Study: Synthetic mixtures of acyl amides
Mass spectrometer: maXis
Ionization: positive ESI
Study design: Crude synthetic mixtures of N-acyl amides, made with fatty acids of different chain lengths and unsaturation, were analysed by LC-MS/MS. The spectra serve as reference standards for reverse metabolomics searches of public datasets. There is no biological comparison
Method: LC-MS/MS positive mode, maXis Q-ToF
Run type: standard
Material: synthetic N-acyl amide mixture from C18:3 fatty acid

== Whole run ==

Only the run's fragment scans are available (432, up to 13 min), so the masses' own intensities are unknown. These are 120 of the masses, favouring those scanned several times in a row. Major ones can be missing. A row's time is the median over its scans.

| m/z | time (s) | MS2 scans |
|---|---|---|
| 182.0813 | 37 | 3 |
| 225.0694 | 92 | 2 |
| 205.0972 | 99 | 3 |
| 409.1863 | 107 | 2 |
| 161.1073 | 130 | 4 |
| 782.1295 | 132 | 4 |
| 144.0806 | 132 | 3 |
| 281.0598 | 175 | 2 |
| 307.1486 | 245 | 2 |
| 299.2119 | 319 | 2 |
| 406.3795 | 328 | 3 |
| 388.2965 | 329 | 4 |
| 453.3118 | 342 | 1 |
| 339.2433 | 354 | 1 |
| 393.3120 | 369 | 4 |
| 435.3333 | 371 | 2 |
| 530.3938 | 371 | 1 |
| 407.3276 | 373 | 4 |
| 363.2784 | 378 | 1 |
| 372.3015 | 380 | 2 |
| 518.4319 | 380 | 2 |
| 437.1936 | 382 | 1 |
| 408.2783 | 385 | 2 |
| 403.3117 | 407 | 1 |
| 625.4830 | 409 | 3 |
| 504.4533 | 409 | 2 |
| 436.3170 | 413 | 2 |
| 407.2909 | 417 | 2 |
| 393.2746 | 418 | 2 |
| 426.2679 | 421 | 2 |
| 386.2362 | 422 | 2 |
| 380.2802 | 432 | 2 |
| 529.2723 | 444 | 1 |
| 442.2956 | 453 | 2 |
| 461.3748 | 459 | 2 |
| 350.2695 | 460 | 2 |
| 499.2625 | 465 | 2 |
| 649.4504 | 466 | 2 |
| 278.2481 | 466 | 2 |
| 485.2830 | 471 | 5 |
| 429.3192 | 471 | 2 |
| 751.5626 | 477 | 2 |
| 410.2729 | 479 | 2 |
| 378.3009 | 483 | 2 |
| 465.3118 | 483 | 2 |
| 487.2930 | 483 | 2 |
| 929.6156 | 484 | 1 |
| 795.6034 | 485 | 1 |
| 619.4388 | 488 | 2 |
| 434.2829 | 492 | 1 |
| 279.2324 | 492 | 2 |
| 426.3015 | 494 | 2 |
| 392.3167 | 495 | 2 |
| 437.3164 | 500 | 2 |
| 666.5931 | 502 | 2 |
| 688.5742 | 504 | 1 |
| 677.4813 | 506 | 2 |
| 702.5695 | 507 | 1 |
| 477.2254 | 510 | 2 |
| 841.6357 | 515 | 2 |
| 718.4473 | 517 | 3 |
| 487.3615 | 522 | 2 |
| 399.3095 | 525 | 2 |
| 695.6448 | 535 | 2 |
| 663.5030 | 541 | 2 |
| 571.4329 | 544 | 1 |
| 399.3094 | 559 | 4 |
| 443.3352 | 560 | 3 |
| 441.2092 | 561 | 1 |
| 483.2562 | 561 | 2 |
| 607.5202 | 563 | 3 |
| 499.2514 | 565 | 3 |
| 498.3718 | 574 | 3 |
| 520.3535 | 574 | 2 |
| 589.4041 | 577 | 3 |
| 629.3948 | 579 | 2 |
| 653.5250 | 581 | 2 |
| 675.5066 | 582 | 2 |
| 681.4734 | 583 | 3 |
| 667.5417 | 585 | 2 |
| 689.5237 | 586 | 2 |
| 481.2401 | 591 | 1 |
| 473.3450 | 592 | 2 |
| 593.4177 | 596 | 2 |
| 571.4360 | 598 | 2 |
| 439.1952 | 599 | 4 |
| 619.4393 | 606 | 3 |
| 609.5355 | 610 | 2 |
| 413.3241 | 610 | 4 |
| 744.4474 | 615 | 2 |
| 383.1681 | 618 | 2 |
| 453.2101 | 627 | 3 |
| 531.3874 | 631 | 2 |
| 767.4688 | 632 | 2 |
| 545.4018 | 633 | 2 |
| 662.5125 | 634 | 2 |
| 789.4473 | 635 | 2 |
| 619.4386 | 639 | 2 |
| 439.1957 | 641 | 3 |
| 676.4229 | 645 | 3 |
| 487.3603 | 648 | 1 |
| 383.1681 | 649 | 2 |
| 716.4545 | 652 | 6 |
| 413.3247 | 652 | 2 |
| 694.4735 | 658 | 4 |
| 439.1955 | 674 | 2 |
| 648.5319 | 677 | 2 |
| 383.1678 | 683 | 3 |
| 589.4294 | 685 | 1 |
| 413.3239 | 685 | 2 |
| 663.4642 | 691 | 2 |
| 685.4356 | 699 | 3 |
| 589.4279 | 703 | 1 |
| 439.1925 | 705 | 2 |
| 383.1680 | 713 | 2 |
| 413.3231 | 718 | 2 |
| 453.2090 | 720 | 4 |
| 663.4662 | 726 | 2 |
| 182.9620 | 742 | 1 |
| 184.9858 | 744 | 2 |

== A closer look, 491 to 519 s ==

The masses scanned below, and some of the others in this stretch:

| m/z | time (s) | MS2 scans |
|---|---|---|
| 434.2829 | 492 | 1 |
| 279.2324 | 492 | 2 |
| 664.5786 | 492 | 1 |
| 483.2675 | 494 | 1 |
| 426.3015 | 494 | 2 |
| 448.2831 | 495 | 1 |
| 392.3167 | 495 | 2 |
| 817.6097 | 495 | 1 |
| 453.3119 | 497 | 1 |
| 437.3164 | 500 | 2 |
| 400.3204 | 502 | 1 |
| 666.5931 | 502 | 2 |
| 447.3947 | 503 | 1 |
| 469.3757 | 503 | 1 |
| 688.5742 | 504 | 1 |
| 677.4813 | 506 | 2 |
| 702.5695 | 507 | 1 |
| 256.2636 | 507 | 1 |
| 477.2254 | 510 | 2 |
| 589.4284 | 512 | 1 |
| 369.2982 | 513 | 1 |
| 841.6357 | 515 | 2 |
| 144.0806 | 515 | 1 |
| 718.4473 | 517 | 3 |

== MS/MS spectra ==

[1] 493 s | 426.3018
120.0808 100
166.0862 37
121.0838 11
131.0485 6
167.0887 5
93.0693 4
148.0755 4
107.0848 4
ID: Assigned ions: 166.0862 C9H12NO2+, 148.0755 C9H10NO+, 131.0485 C9H7O+, 120.0808 C8H10N+, 107.0848 C8H11+, 93.0693 C7H9+. Ion C27H40NO3+, likely [M+H]+ of C27H39NO3; structure open.

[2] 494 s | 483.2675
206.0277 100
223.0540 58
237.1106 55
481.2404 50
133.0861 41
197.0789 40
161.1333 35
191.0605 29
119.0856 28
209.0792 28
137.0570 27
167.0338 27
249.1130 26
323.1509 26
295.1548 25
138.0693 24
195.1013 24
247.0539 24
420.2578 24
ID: Low-mass fragments fit 133.0861 C6H13O3+, 119.0856 C9H11+. Commonly read as 133.0861 (polyethylene glycol unit), though other structures fit.

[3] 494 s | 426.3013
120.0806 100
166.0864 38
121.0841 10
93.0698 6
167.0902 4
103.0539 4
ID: Assigned product ions: 166.0864 C9H12NO2+, 120.0806 C8H10N+, 103.0539 C8H7+, 93.0698 C7H9+. Ion C27H40NO3+, likely [M+H]+ of C27H39NO3; structure open.

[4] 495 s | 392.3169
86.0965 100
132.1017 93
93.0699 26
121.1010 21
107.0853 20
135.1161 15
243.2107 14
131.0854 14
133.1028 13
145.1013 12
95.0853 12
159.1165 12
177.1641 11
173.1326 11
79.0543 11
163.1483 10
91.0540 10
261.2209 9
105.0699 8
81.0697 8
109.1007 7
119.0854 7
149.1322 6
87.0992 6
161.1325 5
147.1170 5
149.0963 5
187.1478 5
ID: Fragments: 135.1161 C10H15+, 132.1017 C6H14NO2+, 121.1010 C9H13+, 107.0853 C8H11+, 93.0699 C7H9+, 86.0965 C5H12N+. Ion C24H42NO3+, likely [M+H]+ of C24H41NO3; structure open.

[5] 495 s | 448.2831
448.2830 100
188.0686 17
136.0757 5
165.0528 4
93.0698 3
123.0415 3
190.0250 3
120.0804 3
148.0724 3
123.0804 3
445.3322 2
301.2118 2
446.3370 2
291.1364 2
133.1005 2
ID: Elutes with scan 1, and the two masses fit one molecule, C27H39NO3, as [M+H]+ there and [M+Na]+ here. So this ion is probably C27H39NNaO3+.

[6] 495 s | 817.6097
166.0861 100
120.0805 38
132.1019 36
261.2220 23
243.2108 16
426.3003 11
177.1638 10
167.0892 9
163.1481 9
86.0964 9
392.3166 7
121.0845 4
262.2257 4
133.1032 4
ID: Low-mass fragments fit 166.0861 C9H12NO2+, 163.1481 C12H19+, 132.1019 C6H14NO2+, 120.0805 C8H10N+, 86.0964 C5H12N+. Commonly read as 120.0805 (phenylalanine immonium), though other structures fit.

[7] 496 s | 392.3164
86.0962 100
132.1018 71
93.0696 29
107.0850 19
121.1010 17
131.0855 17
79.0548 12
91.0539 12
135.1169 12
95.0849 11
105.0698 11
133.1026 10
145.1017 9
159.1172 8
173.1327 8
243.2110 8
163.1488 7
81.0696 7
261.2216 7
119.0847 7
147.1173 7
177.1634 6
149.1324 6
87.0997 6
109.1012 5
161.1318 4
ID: Ion C24H42NO3+, likely [M+H]+ of C24H41NO3; structure open.

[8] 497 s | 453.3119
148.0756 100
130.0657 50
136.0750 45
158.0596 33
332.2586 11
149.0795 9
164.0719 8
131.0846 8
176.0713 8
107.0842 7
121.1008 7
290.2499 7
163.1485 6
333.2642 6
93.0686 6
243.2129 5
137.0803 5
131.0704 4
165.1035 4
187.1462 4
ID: Assigned ions: 158.0596 C10H8NO+, 148.0756 C9H10NO+, 136.0750 C8H10NO+, 130.0657 C9H8N+. Tentative composition C28H41N2O3+.

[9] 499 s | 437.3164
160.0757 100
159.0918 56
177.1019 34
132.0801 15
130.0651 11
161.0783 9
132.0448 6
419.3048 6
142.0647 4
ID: Fragment formulas: 177.1019 C10H13N2O+, 160.0757 C10H10NO+, 159.0918 C10H11N2+. Level 3: related to FA 18:3 amide of tryptophan, with -CO (-27.9949 Da). Likely C28H40N2O2, observed as [M+H]+. The link is tentative.

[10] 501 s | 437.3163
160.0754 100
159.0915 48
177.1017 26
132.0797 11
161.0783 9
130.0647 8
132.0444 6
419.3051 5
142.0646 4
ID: Assigned product ions: 160.0754 C10H10NO+, 159.0915 C10H11N2+. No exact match. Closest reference: FA 18:3 amide of tryptophan ([M+H]+ 465.3112), shifted by -27.9949 (-CO). Ion C28H41N2O2+, neutral C28H40N2O2. The formula is firmer than the structure.

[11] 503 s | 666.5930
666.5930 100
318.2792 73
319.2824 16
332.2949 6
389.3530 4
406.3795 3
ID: Tentative formulas, best first: C43H76N3O2+, score 0.82. Assuming C43H76N3O2+: assigned ions: 406.3795 C25H48N3O+, 389.3530 C25H45N2O+, 332.2949 C22H38NO+, 318.2792 C21H36NO+.

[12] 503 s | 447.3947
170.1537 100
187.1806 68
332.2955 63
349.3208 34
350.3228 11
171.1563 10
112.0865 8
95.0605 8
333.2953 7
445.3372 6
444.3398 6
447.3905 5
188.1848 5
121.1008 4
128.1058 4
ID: Peaks explained: 187.1806 C10H23N2O+, 170.1537 C10H20NO+. Tentative composition C28H51N2O2+.
Structure candidates for C28H50N2O2 [M+H]+, most likely first: CCC=CCC=CCC=CCCCCCCCC(=O)NCCNC(=O)C(CCC)CCC, p=20%; none of these, p=80%

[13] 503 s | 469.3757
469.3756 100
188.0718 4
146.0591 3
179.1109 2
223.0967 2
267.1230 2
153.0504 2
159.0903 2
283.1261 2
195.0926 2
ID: Tentative composition C28H50N2NaO2+. This ion alone may not settle the call.

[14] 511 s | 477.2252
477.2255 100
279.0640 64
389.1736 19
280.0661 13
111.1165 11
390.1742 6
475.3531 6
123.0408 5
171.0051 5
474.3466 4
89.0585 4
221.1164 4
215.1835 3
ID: Assigned product ions: 389.1736 C25H25O4+, 279.0640 C17H11O4+, 221.1164 C13H17O3+, 111.1165 C8H15+. [M+Na]+ of C27H34O6; a weak lead is CC(C)C(=O)OCC(C)(C)C(OC(=O)c1ccccc1C(=O)OCc1ccccc1)C(C)C or something close to it.

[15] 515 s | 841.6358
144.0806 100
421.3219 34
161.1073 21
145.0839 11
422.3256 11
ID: Low-mass fragments fit 161.1073 C10H13N2+, 144.0806 C10H10N+.

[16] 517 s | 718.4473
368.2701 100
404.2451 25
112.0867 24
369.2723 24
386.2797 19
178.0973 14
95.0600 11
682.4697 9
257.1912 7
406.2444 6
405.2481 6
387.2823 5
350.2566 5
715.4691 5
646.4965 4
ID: Low-mass fragments fit 112.0867 C5H10N3+, 95.0600 C5H7N2+.

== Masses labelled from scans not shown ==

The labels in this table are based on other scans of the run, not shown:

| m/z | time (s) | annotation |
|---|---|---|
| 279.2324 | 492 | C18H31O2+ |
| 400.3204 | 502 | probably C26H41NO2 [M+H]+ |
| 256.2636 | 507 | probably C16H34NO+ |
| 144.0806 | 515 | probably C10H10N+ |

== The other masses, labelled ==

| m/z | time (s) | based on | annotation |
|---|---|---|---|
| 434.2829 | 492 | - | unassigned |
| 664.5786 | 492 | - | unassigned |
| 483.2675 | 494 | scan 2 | unassigned |
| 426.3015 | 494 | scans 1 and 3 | probably C27H39NO3 [M+H]+ |
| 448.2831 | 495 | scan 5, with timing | probably [M+Na]+ of the molecule that gives 426.3015 (C27H39NO3) |
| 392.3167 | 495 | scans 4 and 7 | probably C24H41NO3 [M+H]+ |
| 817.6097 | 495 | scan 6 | unassigned |
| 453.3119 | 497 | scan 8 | tentatively C28H41N2O3+ |
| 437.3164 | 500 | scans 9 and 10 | probably C28H40N2O2 [M+H]+ |
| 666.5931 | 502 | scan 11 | unassigned |
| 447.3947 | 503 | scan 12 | tentatively C28H51N2O2+ |
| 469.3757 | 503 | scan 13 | tentatively C28H50N2NaO2+ |
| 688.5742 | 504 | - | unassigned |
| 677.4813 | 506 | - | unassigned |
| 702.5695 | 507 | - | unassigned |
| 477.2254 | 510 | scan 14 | tentatively CC(C)C(=O)OCC(C)(C)C(OC(=O)c1ccccc1C(=O)OCc1ccccc1)C(C)C or an isomer, C27H34O6 [M+Na]+, usually a lab contaminant |
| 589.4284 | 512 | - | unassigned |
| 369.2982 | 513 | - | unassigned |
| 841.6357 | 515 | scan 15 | unassigned |
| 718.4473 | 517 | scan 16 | unassigned |

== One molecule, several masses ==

- At 494 s, 2 masses probably come from one molecule, C27H39NO3: 426.3015 [M+H]+ and 448.2831 [M+Na]+.